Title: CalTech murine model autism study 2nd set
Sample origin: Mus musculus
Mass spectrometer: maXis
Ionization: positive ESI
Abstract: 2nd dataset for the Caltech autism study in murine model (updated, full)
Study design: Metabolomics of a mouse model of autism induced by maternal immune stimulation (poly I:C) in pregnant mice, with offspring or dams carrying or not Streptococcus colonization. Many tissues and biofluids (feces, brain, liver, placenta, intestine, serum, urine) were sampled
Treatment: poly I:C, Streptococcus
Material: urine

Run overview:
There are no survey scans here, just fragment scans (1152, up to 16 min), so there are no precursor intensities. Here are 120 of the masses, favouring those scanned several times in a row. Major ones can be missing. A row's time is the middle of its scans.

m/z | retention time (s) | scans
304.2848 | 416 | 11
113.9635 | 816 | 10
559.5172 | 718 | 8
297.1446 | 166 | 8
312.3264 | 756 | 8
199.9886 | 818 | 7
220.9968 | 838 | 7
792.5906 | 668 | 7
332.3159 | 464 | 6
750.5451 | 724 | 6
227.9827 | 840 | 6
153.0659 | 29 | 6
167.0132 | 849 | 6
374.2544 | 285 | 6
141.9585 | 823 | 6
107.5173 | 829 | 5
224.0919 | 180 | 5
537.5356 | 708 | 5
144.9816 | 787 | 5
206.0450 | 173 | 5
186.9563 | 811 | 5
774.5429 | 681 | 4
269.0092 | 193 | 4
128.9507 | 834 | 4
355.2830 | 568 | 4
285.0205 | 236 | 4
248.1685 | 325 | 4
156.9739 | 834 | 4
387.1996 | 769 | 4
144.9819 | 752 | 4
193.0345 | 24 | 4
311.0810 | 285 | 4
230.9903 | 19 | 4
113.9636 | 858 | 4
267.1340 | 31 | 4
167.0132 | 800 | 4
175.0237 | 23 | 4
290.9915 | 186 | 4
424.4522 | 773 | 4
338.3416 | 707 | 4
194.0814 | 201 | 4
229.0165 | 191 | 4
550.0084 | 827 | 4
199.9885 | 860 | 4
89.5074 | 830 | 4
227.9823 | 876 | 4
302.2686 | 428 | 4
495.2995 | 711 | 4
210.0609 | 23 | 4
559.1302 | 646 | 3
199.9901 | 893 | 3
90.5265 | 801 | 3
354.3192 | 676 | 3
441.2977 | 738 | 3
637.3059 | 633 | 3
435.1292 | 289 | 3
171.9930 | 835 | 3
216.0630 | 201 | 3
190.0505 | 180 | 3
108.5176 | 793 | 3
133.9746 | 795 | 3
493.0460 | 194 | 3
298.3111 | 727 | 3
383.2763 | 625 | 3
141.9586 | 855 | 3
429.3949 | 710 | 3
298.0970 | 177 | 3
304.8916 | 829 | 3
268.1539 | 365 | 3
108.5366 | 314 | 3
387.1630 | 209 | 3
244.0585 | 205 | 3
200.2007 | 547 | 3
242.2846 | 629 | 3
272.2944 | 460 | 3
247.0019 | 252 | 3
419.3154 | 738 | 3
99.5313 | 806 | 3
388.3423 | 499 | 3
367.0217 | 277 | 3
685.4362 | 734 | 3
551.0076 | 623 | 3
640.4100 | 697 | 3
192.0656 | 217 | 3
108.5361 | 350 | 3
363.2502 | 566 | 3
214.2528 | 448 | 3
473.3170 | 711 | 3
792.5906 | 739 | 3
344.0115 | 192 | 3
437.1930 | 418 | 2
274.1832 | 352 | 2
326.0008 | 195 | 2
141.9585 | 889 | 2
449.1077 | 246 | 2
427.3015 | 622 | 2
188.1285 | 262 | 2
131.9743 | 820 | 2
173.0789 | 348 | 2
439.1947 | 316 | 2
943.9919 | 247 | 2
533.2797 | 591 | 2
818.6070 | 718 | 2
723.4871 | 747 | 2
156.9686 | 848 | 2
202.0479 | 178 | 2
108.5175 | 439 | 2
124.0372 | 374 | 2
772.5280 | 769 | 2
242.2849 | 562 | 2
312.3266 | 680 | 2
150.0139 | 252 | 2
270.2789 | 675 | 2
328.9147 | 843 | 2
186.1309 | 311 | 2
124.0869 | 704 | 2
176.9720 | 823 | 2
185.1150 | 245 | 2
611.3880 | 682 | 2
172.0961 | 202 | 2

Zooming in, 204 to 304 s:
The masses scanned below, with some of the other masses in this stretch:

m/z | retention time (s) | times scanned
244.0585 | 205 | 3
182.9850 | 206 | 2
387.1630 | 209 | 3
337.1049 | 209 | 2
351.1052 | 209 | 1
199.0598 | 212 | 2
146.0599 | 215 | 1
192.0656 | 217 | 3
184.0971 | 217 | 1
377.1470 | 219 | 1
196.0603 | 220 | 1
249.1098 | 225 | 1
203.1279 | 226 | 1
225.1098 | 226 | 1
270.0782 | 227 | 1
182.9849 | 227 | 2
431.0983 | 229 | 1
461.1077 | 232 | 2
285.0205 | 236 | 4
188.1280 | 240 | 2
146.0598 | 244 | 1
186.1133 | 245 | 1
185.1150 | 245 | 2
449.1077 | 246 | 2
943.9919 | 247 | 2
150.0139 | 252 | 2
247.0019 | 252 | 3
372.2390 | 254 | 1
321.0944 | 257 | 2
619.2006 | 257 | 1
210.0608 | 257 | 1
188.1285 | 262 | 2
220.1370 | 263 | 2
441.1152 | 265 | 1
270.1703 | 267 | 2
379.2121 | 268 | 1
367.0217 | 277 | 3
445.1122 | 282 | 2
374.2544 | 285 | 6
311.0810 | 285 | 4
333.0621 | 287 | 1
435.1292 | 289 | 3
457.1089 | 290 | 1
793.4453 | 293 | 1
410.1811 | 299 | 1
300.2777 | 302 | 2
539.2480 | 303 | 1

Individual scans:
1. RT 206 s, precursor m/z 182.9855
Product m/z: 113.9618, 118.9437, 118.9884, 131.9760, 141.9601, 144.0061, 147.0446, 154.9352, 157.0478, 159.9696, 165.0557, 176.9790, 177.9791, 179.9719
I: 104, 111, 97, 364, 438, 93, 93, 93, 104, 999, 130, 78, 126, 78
Reads as inorganic or metal-containing ion. Confidence 0.80.

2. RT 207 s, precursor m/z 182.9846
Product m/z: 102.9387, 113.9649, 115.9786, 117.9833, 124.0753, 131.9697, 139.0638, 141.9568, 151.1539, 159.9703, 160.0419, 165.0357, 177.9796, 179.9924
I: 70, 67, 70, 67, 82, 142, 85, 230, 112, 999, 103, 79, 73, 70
Reads as inorganic or metal-containing ion. Confidence 0.80.

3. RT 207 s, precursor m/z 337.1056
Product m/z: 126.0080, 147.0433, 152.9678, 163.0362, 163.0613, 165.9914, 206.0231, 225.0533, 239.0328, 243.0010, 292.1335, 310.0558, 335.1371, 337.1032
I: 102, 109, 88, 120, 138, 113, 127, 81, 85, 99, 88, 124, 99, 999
The ion is C18H18NaO5+. This ion alone may not settle the call.

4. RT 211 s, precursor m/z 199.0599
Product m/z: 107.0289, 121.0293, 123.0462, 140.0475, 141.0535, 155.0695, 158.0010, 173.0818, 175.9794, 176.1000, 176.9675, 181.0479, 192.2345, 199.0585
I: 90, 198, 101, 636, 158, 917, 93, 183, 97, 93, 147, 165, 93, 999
Precursor loses CO2 to 155.0695. Tentative formulas, best first: C9H11O5+, score 0.92. Top candidate: [M+H]+ of C9H10O5. If C9H11O5+: assigned ions: 155.0695 C8H11O3+, 121.0293 C7H5O2+. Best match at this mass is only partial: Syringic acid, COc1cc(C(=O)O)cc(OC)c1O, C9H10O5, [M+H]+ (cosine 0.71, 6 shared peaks).

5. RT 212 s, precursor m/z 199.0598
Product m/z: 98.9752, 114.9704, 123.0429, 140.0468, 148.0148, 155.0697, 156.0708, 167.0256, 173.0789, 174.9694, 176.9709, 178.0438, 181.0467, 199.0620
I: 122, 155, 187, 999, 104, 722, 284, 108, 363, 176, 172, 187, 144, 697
[M+H]+ of C9H10O5; best candidate, uncertain: Syringic acid, COc1cc(C(=O)O)cc(OC)c1O.

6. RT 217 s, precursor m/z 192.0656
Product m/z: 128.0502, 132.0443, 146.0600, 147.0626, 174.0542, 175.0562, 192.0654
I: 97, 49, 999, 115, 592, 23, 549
Tentatively (2-oxo-2,3-dihydro-1H-indol-3-yl)acetic acid, O=C(O)CC1C(O)=Nc2ccccc21 or a related isomer (C10H9NO3, [M+H]+). Confidence 0.69.
Possible structures for C10H9NO3 [M+H]+ (probability): (2-oxo-2,3-dihydro-1H-indol-3-yl)acetic acid, O=C(O)CC1C(O)=Nc2ccccc21 0.39; 4-hydroxy-1,2-dihydroquinoline-2-carboxylic acid, O=C(O)C1C=C(O)c2ccccc2N1 0.03; none of these 0.58
Peaks: 128.0502 = C9H6N+ (loss of CH2O2 + H2O); 132.0443 = C8H6NO+ (loss of C2H4O2); 146.0600 = C9H8NO+ (loss of CH2O2); 174.0542 = C10H8NO2+ (loss of H2O); 192.0654 = C10H10NO3+ (precursor)

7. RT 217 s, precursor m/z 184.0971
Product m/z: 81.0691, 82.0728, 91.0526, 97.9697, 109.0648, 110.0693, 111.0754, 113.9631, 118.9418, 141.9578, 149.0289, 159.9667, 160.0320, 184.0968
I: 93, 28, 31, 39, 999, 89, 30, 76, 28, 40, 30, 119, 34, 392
The ion is C9H14NO3+. Confidence 0.99.
Peaks: 81.0691 = C6H9+; 109.0648 = C7H9O+ (loss of C2H5NO2); 184.0968 = C9H14NO3+ (precursor)

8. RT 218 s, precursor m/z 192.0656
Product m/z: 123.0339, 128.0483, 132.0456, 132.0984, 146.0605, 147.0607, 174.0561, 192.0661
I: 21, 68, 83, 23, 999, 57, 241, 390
Tentatively (2-oxo-2,3-dihydro-1H-indol-3-yl)acetic acid, O=C(O)CC1C(O)=Nc2ccccc21 or a related isomer (C10H9NO3, [M+H]+). Confidence 0.68.
Possible structures for C10H9NO3 [M+H]+ (probability): (2-oxo-2,3-dihydro-1H-indol-3-yl)acetic acid, O=C(O)CC1C(O)=Nc2ccccc21 0.39; 4-hydroxy-1,2-dihydroquinoline-2-carboxylic acid, O=C(O)C1C=C(O)c2ccccc2N1 0.03; none of these 0.58
Peaks: 132.0456 = C8H6NO+ (loss of C2H4O2); 146.0605 = C9H8NO+ (loss of CH2O2); 174.0561 = C10H8NO2+ (loss of H2O); 192.0661 = C10H10NO3+ (precursor)

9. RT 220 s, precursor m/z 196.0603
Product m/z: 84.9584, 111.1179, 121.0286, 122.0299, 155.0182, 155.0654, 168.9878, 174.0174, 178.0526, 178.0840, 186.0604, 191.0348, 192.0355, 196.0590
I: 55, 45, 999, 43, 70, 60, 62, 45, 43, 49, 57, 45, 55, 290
The ion is C9H10NO4+. Confidence 0.99.
Peaks: 121.0286 = C7H5O2+ (loss of C2H5NO2); 196.0590 = C9H10NO4+ (precursor)

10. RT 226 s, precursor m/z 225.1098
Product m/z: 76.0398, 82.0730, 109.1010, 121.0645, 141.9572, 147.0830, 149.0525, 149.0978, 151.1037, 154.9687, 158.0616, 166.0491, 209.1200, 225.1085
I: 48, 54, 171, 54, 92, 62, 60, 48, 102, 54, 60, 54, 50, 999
The ion is C10H18NaO4+. This ion alone may not settle the call.

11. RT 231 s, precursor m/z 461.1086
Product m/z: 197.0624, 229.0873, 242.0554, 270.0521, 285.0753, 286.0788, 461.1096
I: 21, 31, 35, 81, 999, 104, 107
Ion C22H21O11+, likely [M+H]+ of C22H20O11; structure open. A better scan would help confirm this. Confidence 0.89.
Peaks: 285.0753 = C16H13O5+; 461.1096 = C22H21O11+ (precursor)

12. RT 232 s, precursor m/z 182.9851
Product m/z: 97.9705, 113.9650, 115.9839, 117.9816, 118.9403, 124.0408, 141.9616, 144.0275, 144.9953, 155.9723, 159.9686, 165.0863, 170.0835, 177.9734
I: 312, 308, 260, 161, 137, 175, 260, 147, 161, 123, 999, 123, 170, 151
Reads as inorganic or metal-containing ion. A better scan would help confirm this. Confidence 0.75.

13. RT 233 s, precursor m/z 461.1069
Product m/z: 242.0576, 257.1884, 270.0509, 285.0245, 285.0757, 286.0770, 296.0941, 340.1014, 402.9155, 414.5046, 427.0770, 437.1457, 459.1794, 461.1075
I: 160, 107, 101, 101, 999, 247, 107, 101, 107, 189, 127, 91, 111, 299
Ion C22H21O11+, likely [M+H]+ of C22H20O11; structure open. A better scan would help confirm this. Confidence 0.84.
Peaks: 242.0576 = C14H10O4+•; 270.0509 = C15H10O5+•; 285.0245 = C11H9O9+; 285.0757 = C16H13O5+; 461.1075 = C22H21O11+ (precursor)

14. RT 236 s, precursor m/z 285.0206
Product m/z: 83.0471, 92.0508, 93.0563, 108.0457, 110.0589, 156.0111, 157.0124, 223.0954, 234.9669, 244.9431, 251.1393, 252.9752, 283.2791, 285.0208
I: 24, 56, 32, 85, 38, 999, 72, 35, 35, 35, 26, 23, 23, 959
[M+H]+ of C10H9ClN4O2S: Sulfachloropyridazine, Nc1ccc(S(=O)(=O)Nc2ccc(Cl)nn2)cc1, or an isomer much like it. Confidence 0.91.
Possible structures for C10H9ClN4O2S [M+H]+ (probability): Sulfachloropyridazine, Nc1ccc(S(=O)(=O)Nc2ccc(Cl)nn2)cc1 0.44; Sulfaclozine, Nc1ccc(S(=O)(=O)Nc2cncc(Cl)n2)cc1 0.04; none of these 0.52
Peaks: 92.0508 = C6H6N+; 108.0457 = C6H6NO+; 156.0111 = C6H6NO2S+; 285.0208 = C10H10ClN4O2S+ (precursor)

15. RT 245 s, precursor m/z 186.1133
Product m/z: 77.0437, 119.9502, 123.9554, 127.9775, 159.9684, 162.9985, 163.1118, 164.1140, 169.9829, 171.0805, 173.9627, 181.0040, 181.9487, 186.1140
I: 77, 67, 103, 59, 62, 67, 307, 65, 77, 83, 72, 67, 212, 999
Ion formula probably C9H16NO3+. A better scan would help confirm this.

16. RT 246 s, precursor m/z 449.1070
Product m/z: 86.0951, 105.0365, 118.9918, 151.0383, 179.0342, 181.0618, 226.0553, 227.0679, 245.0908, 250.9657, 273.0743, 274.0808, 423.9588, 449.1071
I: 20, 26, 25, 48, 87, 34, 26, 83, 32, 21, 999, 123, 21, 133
The ion is C21H21O11+. Confidence 0.96.
Peaks: 151.0383 = C8H7O3+; 179.0342 = C9H7O4+; 273.0743 = C15H13O5+; 449.1071 = C21H21O11+ (precursor)

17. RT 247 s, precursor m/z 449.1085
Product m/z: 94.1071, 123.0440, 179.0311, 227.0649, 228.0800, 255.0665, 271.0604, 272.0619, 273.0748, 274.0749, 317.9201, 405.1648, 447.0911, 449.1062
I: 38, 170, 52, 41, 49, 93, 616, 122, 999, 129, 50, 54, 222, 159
The ion is C21H21O11+. Confidence 0.97.
Peaks: 123.0440 = C7H7O2+; 255.0665 = C15H11O4+; 271.0604 = C15H11O5+; 273.0748 = C15H13O5+; 449.1062 = C21H21O11+ (precursor)

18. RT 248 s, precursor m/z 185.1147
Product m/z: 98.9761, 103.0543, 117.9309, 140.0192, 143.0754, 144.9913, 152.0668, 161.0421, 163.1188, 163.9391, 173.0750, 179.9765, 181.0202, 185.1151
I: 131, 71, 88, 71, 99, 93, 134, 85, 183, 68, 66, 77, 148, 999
No formula scored well. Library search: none.

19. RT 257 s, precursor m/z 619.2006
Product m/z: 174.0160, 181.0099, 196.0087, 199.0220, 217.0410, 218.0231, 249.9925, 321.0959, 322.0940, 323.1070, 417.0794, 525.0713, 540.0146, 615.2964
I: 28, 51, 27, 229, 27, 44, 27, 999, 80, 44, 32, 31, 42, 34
The ion is C28H36NaO14+. Confidence 0.99. Class: Organooxygen compounds.
Peaks: 181.0099 = C6H6NaO5+; 199.0220 = C6H8NaO6+

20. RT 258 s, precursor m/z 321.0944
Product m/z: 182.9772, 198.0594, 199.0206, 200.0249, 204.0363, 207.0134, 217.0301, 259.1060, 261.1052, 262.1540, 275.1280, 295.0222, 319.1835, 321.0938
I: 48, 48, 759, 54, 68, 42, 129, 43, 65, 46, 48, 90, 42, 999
Ion C14H18NaO7+, likely [M+Na]+ of C14H18O7; structure open. Confidence 0.77. Class: Organooxygen compounds.
Peaks: 199.0206 = C6H8NaO6+; 321.0938 = C14H18NaO7+ (precursor)

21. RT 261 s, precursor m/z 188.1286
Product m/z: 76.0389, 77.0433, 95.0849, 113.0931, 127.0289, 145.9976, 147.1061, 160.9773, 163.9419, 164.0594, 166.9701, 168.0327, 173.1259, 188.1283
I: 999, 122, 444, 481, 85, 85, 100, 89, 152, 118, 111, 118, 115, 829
Ion formula probably C9H18NO3+. This spectrum alone may not be enough to confirm it. Confidence 0.63.
Peaks: 76.0389 = C2H6NO2+; 95.0849 = C7H11+ (loss of C2H7NO3); 188.1283 = C9H18NO3+ (precursor)

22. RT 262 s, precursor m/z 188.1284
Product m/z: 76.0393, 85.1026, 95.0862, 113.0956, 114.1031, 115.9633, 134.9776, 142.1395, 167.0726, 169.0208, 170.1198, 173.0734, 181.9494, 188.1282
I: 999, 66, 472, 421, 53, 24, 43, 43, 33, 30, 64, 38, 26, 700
Ion C9H18NO3+, likely [M+H]+ of C9H17NO3; structure open. Confidence 0.97.
Possible structures for C9H17NO3 [M+H]+ (probability): N-Heptanoylglycine, CCCCCCC(=O)NCC(=O)O 0.08; 4-methylhexanoylglycine, CCC(C)CCC(=O)NCC(=O)O 0.03; none of these 0.89
Peaks: 76.0393 = C2H6NO2+; 95.0862 = C7H11+ (loss of C2H7NO3); 113.0956 = C7H13O+ (loss of C2H5NO2); 188.1282 = C9H18NO3+ (precursor)

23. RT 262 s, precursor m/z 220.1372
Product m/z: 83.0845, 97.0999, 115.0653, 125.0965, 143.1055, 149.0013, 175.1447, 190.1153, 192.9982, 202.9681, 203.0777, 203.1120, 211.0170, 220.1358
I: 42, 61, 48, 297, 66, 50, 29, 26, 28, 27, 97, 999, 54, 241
Ion formula probably C10H22NO2S+. This ion alone may not settle the call. Confidence 0.75.
Peaks: 83.0845 = C6H11+; 125.0965 = C8H13O+; 203.1120 = C10H19O2S+ (loss of NH3); 220.1358 = C10H22NO2S+ (precursor)

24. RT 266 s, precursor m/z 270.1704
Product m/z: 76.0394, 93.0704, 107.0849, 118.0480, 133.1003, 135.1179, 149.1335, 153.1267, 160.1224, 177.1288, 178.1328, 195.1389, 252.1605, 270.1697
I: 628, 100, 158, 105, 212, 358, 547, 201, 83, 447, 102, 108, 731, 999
Ion C14H24NO4+, likely [M+H]+ of C14H23NO4; structure open. Confidence 0.85.
Peaks: 76.0394 = C2H6NO2+; 93.0704 = C7H9+; 107.0849 = C8H11+; 133.1003 = C10H13+; 135.1179 = C10H15+; 149.1335 = C11H17+; 153.1267 = C10H17O+; 177.1288 = C12H17O+ (loss of C2H7NO3); 195.1389 = C12H19O2+ (loss of C2H5NO2); 252.1605 = C14H22NO3+ (loss of H2O); 270.1697 = C14H24NO4+ (precursor)

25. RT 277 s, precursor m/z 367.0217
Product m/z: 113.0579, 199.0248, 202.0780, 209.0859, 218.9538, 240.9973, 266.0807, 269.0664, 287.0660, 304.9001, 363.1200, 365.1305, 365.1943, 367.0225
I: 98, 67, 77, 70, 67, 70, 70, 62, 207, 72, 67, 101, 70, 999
Precursor loses SO3 to 287.0660. No formula scored well. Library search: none.

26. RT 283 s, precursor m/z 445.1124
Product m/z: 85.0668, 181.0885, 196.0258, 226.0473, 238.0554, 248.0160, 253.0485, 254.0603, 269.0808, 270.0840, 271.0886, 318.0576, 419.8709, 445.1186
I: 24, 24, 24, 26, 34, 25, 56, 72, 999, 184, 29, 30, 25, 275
Precursor loses C6H8O6 to 269.0808. Tentative formulas, best first: C14H25N2O12S+, score 0.11. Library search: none.

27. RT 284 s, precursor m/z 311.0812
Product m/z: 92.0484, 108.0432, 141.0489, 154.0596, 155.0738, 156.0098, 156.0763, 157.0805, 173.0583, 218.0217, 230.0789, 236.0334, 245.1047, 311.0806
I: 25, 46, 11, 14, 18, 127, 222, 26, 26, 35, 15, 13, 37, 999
[M+H]+ of Sulfadimethoxine (C12H14N4O4S); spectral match. COc1cc(NS(=O)(=O)c2ccc(N)cc2)nc(OC)n1.
Peaks: 92.0484 = C6H6N+ (*c1ccc(N)cc1); 108.0432 = C4H4N4+•; 156.0098 = C4H4N4OS+•; 156.0763 = C6H10N3O2+ (*Nc1cc(OC)nc(OC)n1); 173.0583 = C9H7N3O+•; 245.1047 = C12H13N4O2+ (loss of H2O2S); 311.0806 = C12H15N4O4S+ (precursor)

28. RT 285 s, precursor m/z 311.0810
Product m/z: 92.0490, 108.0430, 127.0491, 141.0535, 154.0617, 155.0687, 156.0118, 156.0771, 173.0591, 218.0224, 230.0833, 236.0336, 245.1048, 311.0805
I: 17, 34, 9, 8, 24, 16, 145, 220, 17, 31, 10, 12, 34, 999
[M+H]+ of C12H14N4O4S: Sulfadimethoxine, COc1cc(NS(=O)(=O)c2ccc(N)cc2)nc(OC)n1, or an isomer much like it. Confidence 1.00. Class: Benzene and substituted derivatives.
Possible structures for C12H14N4O4S [M+H]+ (probability): Sulfadimethoxine, COc1cc(NS(=O)(=O)c2ccc(N)cc2)nc(OC)n1 0.40; sulphamoprine, COc1cc(OC)nc(NS(=O)(=O)c2ccc(N)cc2)n1 0.09; Sulfadoxine, COc1ncnc(NS(=O)(=O)c2ccc(N)cc2)c1OC 0.05; none of these 0.46
Peaks: 92.0490 = C6H6N+; 154.0617 = C6H8N3O2+; 156.0118 = C6H6NO2S+; 156.0771 = C6H10N3O2+; 218.0224 = C6H8N3O4S+ (loss of C6H7N); 245.1048 = C12H13N4O2+ (loss of H2O2S); 311.0805 = C12H15N4O4S+ (precursor)

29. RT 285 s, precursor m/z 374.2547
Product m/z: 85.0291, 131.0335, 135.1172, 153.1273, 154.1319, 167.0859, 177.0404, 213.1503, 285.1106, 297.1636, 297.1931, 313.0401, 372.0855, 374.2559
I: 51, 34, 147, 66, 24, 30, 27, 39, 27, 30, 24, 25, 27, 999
Tentative formulas, best first: C19H36NO6+, score 0.42. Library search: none.

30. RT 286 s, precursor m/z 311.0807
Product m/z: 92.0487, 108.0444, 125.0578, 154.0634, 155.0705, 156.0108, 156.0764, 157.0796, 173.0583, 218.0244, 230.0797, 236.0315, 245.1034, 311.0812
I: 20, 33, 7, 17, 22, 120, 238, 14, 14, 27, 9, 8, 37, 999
Level 2: Sulfadimethoxine | C12H14N4O4S | [M+H]+ | COc1cc(NS(=O)(=O)c2ccc(N)cc2)nc(OC)n1 The isomer Sulfadoxine (COc1ncnc(NS(=O)(=O)c2ccc(N)cc2)c1OC) fits about as well.
Peaks: 92.0487 = C6H6N+; 108.0444 = C6H6NO+; 155.0705 = C8H11O3+; 156.0108 = C6H6NO2S+; 156.0764 = C6H10N3O2+; 218.0244 = C6H8N3O4S+ (loss of C6H7N); 245.1034 = C12H13N4O2+ (loss of H2O2S); 311.0812 = C12H15N4O4S+ (precursor)

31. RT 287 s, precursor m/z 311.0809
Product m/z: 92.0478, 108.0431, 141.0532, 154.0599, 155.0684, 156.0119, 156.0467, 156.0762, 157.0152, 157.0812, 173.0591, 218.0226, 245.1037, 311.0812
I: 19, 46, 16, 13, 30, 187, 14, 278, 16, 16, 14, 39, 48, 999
[M+H]+ of C12H14N4O4S: Sulfadimethoxine, COc1cc(NS(=O)(=O)c2ccc(N)cc2)nc(OC)n1, or an isomer much like it. Confidence 0.97. Class: Benzene and substituted derivatives.
Possible structures for C12H14N4O4S [M+H]+ (probability): Sulfadimethoxine, COc1cc(NS(=O)(=O)c2ccc(N)cc2)nc(OC)n1 0.39; sulphamoprine, COc1cc(OC)nc(NS(=O)(=O)c2ccc(N)cc2)n1 0.09; Sulfadoxine, COc1ncnc(NS(=O)(=O)c2ccc(N)cc2)c1OC 0.05; none of these 0.47
Peaks: 155.0684 = C6H9N3O2+•; 156.0119 = C6H6NO2S+; 156.0762 = C6H10N3O2+; 218.0226 = C6H8N3O4S+ (loss of C6H7N); 245.1037 = C12H13N4O2+ (loss of H2O2S); 311.0812 = C12H15N4O4S+ (precursor)

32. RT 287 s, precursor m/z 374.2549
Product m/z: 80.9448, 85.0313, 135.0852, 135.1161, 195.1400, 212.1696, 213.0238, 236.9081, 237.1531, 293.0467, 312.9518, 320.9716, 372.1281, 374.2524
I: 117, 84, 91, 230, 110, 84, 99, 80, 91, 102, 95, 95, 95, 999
Ion formula probably C19H36NO6+. This spectrum alone may not be enough to confirm it.

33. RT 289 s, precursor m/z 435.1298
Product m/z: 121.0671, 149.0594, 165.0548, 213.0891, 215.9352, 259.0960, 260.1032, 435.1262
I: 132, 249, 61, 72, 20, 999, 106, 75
Ion C21H23O10+, likely [M+H]+ of C21H22O10; structure open. A better scan would help confirm this. Confidence 0.92.
Possible structures for C21H22O10 [M+H]+ (probability): CC(C(=O)c1ccc(OC2OC(C(=O)O)C(O)C(O)C2O)cc1O)c1ccc(O)cc1 0.20; O=C(CCc1ccccc1O)c1cc(OC2OC(C(=O)O)C(O)C(O)C2O)ccc1O 0.05; O=C(CCc1ccccc1O)c1cc(O)ccc1OC1OC(C(=O)O)C(O)C(O)C1O 0.03; none of these 0.72
Peaks: 149.0594 = C9H9O2+; 165.0548 = C9H9O3+; 259.0960 = C15H15O4+; 260.1032 = C15H16O4+•; 435.1262 = C21H23O10+ (precursor)

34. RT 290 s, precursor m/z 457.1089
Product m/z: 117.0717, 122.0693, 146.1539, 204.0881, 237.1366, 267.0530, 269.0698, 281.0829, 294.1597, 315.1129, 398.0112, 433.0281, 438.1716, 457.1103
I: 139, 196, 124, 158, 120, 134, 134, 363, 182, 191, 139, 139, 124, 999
Appears at about the same time as scan 33, and the two masses fit one molecule, C21H22O10, as [M+H]+ there and [M+Na]+ here. That would make the ion C21H22NaO10+.

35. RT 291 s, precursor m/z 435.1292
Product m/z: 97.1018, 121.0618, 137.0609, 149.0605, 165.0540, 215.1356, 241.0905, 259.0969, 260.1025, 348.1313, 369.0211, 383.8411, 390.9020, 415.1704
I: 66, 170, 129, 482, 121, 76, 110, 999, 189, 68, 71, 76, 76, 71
Ion C21H23O10+, likely [M+H]+ of C21H22O10; structure open. Confidence 0.93.
Possible structures for C21H22O10 [M+H]+ (probability): CC(C(=O)c1ccc(OC2OC(C(=O)O)C(O)C(O)C2O)cc1O)c1ccc(O)cc1 0.21; O=C(CCc1ccccc1O)c1cc(OC2OC(C(=O)O)C(O)C(O)C2O)ccc1O 0.06; O=C(CCc1ccccc1O)c1cc(O)ccc1OC1OC(C(=O)O)C(O)C(O)C1O 0.04; none of these 0.69
Peaks: 97.1018 = C7H13+; 137.0609 = C8H9O2+; 149.0605 = C9H9O2+; 165.0540 = C9H9O3+; 259.0969 = C15H15O4+

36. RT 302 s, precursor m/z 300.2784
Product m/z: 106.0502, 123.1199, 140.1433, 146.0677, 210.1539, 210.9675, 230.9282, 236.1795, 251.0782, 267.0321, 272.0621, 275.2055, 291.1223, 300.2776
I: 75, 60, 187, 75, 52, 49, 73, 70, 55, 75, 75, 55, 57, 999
No formula scored well. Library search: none.

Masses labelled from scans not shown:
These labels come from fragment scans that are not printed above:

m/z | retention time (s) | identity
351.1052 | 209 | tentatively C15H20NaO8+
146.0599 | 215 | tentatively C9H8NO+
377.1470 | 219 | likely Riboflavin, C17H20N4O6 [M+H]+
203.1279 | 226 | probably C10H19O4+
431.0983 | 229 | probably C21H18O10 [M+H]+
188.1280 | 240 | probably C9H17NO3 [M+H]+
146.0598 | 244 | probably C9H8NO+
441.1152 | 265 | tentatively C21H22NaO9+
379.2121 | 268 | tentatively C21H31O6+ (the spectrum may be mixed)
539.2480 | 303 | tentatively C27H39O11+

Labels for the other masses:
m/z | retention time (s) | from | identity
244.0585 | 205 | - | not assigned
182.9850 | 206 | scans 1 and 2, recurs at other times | probably an inorganic or metal-containing ion (perhaps background, or a peak's tail)
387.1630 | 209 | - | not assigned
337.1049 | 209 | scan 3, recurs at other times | probably C18H18NaO5+ (perhaps background, or a peak's tail)
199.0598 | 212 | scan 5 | tentatively Syringic acid, C9H10O5 [M+H]+
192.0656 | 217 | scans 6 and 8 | tentatively (2-oxo-2,3-dihydro-1H-indol-3-yl)acetic acid or an isomer, C10H9NO3 [M+H]+
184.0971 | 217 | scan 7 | C9H14NO3+
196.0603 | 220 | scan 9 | C9H10NO4+
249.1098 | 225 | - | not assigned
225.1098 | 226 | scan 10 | probably C10H18NaO4+
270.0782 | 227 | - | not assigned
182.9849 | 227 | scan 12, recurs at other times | probably an inorganic or metal-containing ion (perhaps background, or a peak's tail)
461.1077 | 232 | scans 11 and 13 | probably C22H20O11 [M+H]+
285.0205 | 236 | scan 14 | Sulfachloropyridazine or an isomer, C10H9ClN4O2S [M+H]+, often an added standard
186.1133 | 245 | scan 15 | tentatively C9H16NO3+
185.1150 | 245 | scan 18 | not assigned
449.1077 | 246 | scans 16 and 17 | C21H21O11+
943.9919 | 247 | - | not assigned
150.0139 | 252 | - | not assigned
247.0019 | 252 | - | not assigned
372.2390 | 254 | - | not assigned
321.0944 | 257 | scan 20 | probably C14H18O7 [M+Na]+
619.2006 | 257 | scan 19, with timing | probably [2M+Na]+ of the molecule that gives 321.0944 (C14H18O7)
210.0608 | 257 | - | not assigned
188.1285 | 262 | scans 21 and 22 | probably C9H17NO3 [M+H]+
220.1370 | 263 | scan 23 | tentatively C10H22NO2S+
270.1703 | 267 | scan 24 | probably C14H23NO4 [M+H]+
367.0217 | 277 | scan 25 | not assigned
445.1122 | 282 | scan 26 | not assigned
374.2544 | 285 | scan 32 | tentatively C19H36NO6+
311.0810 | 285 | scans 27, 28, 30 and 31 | putatively Sulfadimethoxine, C12H14N4O4S [M+H]+, often an added standard
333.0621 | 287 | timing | probably [M+Na]+ of the molecule that gives 311.0810 (putatively Sulfadimethoxine), often an added standard
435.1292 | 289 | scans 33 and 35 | probably C21H22O10 [M+H]+
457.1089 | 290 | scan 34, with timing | probably [M+Na]+ of the molecule that gives 435.1292 (C21H22O10)
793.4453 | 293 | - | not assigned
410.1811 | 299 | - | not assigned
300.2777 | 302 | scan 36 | not assigned

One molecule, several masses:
- At 257 s, 2 masses probably come from one molecule, C14H18O7: 321.0944 [M+Na]+ and 619.2006 [2M+Na]+.
- At 285 s, 2 masses probably come from one molecule, putatively Sulfadimethoxine (C12H14N4O4S), often an added standard: 311.0810 [M+H]+ and 333.0621 [M+Na]+.
- At 289 s, 2 masses probably come from one molecule, C21H22O10: 435.1292 [M+H]+ and 457.1089 [M+Na]+.